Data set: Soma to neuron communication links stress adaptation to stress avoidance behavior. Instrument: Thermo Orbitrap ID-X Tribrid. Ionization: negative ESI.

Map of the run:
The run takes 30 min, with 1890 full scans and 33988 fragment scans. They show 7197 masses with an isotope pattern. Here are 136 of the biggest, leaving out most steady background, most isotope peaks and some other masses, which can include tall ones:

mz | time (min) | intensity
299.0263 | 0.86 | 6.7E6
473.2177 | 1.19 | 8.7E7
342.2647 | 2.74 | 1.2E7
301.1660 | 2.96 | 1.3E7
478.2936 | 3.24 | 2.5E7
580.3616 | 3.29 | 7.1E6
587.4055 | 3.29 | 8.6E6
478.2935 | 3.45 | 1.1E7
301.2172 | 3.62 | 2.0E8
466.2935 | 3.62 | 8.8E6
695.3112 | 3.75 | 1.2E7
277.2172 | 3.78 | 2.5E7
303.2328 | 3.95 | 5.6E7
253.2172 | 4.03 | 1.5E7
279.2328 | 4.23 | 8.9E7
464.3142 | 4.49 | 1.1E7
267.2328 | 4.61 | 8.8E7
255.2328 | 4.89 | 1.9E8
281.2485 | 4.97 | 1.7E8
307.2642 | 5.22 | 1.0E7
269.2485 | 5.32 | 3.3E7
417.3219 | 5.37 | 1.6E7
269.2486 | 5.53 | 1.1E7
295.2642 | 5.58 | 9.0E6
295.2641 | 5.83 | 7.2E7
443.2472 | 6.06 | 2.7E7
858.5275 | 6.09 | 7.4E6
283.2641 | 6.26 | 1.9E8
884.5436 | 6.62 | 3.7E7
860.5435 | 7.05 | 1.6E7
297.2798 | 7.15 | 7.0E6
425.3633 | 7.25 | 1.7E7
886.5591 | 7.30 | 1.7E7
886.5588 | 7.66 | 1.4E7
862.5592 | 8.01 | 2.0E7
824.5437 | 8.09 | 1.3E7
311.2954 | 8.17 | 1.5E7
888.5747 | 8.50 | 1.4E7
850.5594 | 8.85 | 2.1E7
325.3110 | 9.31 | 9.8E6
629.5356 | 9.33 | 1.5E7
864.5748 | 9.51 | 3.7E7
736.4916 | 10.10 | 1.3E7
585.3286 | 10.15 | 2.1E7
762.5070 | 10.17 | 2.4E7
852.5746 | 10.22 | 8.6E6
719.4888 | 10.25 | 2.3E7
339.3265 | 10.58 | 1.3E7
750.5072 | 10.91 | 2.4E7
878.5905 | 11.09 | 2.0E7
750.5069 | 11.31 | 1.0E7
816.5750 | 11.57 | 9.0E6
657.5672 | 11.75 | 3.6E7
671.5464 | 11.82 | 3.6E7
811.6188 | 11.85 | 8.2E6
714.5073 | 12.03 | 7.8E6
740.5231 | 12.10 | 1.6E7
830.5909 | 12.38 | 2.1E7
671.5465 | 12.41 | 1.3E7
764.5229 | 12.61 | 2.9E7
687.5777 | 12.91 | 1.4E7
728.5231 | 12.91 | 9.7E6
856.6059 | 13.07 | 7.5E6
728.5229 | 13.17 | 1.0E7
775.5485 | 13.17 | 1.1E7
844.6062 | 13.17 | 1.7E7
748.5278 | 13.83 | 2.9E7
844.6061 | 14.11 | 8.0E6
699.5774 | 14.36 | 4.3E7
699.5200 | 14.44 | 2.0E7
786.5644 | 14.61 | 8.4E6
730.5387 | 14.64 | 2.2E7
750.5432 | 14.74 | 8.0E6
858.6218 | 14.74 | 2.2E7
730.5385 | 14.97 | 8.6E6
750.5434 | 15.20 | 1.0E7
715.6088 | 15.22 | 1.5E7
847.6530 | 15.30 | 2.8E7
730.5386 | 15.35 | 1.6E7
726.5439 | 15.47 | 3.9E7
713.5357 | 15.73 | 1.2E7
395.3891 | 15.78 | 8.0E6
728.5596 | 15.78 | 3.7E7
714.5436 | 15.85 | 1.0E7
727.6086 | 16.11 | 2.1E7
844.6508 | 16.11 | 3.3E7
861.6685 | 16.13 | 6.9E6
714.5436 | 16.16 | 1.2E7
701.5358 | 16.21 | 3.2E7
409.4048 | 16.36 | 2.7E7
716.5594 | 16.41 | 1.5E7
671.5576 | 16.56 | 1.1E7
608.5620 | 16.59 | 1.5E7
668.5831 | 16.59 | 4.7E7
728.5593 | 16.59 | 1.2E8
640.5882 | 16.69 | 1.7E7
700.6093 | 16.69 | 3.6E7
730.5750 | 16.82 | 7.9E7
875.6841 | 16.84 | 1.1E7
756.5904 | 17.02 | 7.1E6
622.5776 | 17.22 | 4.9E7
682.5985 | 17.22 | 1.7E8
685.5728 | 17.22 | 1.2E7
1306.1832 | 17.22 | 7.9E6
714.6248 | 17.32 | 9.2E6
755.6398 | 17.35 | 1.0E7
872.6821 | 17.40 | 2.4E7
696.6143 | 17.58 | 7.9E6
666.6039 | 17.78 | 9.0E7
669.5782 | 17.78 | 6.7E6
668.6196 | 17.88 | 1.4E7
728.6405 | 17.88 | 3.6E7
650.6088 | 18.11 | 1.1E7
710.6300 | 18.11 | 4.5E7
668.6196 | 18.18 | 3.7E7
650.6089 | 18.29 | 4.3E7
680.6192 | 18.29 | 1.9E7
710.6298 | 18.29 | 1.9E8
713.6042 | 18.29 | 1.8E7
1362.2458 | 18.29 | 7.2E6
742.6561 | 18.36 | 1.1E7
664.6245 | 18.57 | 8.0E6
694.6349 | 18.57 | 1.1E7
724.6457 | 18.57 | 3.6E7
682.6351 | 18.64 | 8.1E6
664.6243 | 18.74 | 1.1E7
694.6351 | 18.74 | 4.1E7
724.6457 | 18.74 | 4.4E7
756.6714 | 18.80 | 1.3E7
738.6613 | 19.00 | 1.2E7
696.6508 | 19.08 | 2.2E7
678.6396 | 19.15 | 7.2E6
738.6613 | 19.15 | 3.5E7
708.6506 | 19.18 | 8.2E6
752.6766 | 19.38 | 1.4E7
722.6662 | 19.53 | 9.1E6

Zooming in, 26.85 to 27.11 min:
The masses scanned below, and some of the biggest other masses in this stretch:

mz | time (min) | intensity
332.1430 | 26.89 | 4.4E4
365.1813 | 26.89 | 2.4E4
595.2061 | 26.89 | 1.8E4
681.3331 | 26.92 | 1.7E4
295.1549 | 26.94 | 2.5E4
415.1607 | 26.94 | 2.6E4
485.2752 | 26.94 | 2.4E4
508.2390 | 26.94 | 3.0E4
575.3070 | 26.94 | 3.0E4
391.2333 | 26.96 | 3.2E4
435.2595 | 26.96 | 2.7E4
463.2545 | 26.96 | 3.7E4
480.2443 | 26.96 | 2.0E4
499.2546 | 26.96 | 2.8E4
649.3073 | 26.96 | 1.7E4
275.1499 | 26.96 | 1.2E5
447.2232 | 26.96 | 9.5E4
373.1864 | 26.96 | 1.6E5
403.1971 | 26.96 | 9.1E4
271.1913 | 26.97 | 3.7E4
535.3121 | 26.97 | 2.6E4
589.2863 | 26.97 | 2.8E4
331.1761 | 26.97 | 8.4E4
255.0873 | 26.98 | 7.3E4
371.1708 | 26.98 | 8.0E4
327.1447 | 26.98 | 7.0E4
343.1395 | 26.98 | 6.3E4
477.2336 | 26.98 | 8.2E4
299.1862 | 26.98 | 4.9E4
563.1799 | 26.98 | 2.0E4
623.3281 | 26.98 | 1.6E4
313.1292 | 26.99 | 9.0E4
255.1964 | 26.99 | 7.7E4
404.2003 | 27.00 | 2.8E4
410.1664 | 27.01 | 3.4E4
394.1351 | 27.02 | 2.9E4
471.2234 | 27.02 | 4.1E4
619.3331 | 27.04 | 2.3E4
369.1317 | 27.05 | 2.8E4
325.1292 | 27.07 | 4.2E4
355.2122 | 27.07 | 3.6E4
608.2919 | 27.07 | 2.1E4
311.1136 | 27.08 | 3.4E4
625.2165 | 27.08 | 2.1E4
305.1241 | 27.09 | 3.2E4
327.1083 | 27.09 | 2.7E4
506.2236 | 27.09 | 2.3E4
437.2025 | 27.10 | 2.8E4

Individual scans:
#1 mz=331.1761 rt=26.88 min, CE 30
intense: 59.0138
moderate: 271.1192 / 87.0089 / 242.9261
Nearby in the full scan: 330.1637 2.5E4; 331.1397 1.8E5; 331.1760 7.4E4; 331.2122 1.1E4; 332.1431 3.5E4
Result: Ion formula C16H27O7-; adduct and structure open. (p = 0.98).
Peak assignments: 271.1192 = C13H19O6- (C3H8O lost); 87.0089 = C3H3O3-; 59.0138 = C2H3O2-

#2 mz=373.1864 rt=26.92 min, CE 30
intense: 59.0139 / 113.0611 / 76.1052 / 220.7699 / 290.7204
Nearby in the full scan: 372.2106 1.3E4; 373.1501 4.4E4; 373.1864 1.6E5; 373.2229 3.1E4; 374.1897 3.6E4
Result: Ion formula probably C18H29O8-. (p = 0.90).
Peak assignments: 113.0611 = C6H9O2-; 59.0139 = C2H3O2-

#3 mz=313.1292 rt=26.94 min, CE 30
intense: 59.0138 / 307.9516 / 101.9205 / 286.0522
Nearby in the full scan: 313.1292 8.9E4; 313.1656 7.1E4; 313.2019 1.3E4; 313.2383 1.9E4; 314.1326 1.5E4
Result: Ion formula probably C15H21O7-. This scan alone may not settle the call. (p = 0.85) The spectrum may be mixed.
Peak assignments: 59.0138 = C2H3O2-

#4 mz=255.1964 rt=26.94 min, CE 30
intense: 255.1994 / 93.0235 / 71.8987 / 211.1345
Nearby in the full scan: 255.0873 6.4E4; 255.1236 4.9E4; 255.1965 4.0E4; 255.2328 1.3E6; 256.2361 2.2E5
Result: Ion formula probably C15H27O3-. The spectrum may be mixed.

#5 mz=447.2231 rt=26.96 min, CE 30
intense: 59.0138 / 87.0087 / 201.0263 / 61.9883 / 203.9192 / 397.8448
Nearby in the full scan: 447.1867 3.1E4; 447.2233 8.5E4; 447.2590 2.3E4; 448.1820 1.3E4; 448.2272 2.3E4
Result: Ion formula probably C21H35O10-.

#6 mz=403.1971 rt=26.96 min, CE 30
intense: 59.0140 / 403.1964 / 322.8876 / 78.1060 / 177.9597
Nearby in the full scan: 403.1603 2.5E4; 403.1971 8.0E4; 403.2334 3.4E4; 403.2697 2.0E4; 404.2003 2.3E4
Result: Ion formula C19H31O9-; adduct and structure open. This scan alone may not settle the call. (p = 0.96).
Peak assignments: 403.1964 = C19H31O9- (precursor); 59.0140 = C2H3O2-

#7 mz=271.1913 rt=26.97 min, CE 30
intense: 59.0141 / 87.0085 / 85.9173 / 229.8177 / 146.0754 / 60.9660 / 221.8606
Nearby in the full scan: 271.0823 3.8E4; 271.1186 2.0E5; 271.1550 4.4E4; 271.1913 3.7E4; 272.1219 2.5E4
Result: Ion formula probably C15H27O4-. The spectrum may be mixed.

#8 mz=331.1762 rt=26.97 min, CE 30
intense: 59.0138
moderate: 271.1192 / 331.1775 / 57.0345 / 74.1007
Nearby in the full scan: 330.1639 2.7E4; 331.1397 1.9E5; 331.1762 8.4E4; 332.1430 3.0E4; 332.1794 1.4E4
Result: Ion formula probably C16H27O7-. (p = 0.66) The spectrum may be mixed.
Peak assignments: 331.1775 = C16H27O7- (precursor); 271.1192 = C13H19O6- (C3H8O lost); 59.0138 = C2H3O2-; 57.0345 = C3H5O-

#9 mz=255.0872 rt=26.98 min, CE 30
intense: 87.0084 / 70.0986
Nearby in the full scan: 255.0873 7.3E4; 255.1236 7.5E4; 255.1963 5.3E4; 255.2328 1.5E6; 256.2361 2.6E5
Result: Ion formula probably C12H15O6-. This scan alone may not settle the call. (p = 0.83) The spectrum may be mixed.
Peak assignments: 87.0084 = C3H3O3- (C9H12O3 lost)

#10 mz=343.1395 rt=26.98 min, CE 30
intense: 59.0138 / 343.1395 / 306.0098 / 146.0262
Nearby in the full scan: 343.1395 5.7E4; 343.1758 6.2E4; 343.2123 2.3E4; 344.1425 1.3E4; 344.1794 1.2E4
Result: Ion formula C16H23O8-; adduct and structure open. This scan alone may not settle the call. (p = 0.96) The spectrum may be mixed.
Peak assignments: 343.1395 = C16H23O8- (precursor); 59.0138 = C2H3O2-

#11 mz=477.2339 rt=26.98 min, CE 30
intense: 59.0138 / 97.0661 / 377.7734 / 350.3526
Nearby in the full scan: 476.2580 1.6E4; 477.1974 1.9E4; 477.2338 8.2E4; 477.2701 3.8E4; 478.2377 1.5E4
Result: Ion formula probably C22H37O11-. This scan alone may not settle the call. (p = 0.83).
Peak assignments: 97.0661 = C6H9O-; 59.0138 = C2H3O2-

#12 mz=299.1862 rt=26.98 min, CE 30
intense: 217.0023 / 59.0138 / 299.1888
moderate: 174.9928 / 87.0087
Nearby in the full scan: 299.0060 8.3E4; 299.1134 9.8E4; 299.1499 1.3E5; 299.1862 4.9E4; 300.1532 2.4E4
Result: Ion formula probably C16H27O5-. Another ion of the same compound would help confirm this. Much of the strong signal is not assigned to this ion. The spectrum may be mixed.

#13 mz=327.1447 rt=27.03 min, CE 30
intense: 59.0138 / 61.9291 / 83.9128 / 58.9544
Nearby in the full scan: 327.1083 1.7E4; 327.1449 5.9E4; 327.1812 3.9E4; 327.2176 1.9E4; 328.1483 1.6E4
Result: Ion formula probably C16H23O7-. This scan alone may not settle the call. Much of the strong signal is not assigned to this ion. The spectrum may be mixed.

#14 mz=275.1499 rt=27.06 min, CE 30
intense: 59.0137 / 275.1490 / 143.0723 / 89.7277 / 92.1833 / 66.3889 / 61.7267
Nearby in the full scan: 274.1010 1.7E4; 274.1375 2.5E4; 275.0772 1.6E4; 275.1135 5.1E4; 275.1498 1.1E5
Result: Ion formula C13H23O6-; adduct and structure open.

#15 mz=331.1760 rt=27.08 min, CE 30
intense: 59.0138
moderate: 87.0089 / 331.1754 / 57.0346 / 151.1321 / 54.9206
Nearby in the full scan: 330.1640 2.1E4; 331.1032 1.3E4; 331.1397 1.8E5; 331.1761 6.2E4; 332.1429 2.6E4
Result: Ion formula C16H27O7-; adduct and structure open. (p = 0.94).
Peak assignments: 331.1754 = C16H27O7- (precursor); 87.0089 = C3H3O3-; 59.0138 = C2H3O2-; 57.0346 = C3H5O-

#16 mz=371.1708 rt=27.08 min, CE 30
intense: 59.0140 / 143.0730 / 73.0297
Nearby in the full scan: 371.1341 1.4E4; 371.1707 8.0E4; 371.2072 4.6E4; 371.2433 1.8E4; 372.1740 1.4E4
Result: Ion formula probably C18H27O8-. (p = 0.85) The spectrum may be mixed.
Peak assignments: 73.0297 = C3H5O2-; 59.0140 = C2H3O2-

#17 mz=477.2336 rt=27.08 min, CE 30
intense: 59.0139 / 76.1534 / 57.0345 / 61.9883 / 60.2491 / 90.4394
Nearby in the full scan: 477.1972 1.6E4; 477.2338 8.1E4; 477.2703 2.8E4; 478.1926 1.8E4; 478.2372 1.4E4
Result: Ion formula C22H37O11-; adduct and structure open. This scan alone may not settle the call. Much of the strong signal is not assigned to this ion.

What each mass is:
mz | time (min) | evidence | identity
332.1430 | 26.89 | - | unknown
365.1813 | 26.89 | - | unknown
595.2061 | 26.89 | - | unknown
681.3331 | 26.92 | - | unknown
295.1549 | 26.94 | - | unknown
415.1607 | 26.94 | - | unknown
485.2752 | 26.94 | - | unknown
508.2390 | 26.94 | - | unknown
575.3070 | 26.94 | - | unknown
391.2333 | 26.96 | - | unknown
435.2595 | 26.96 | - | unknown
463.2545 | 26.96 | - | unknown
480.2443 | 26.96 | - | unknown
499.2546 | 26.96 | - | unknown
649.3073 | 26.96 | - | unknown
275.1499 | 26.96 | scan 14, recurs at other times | probably C13H23O6- (perhaps background, or a peak's tail)
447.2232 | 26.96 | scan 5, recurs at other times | tentatively C21H35O10- (perhaps background, or a peak's tail)
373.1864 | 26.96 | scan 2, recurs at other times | tentatively C18H29O8- (perhaps background, or a peak's tail)
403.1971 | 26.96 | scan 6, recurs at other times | probably C19H31O9- (perhaps background, or a peak's tail)
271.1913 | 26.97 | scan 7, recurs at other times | tentatively C15H27O4- (the spectrum may be mixed) (perhaps background, or a peak's tail)
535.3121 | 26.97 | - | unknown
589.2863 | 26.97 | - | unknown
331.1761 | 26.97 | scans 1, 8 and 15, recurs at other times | C16H27O7- (perhaps background, or a peak's tail)
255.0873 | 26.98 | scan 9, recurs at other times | tentatively C12H15O6- (the spectrum may be mixed) (perhaps background, or a peak's tail)
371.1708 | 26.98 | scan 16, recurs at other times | tentatively C18H27O8- (the spectrum may be mixed) (perhaps background, or a peak's tail)
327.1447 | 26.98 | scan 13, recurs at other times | tentatively C16H23O7- (the spectrum may be mixed) (perhaps background, or a peak's tail)
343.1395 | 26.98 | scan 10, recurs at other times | probably C16H23O8- (the spectrum may be mixed) (perhaps background, or a peak's tail)
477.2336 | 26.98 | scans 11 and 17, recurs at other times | tentatively C22H37O11- (perhaps background, or a peak's tail)
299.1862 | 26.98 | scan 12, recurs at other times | tentatively C16H27O5- (the spectrum may be mixed) (perhaps background, or a peak's tail)
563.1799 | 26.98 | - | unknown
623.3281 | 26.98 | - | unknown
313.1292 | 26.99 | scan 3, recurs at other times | tentatively C15H21O7- (the spectrum may be mixed) (perhaps background, or a peak's tail)
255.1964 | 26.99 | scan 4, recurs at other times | tentatively C15H27O3- (the spectrum may be mixed) (perhaps background, or a peak's tail)
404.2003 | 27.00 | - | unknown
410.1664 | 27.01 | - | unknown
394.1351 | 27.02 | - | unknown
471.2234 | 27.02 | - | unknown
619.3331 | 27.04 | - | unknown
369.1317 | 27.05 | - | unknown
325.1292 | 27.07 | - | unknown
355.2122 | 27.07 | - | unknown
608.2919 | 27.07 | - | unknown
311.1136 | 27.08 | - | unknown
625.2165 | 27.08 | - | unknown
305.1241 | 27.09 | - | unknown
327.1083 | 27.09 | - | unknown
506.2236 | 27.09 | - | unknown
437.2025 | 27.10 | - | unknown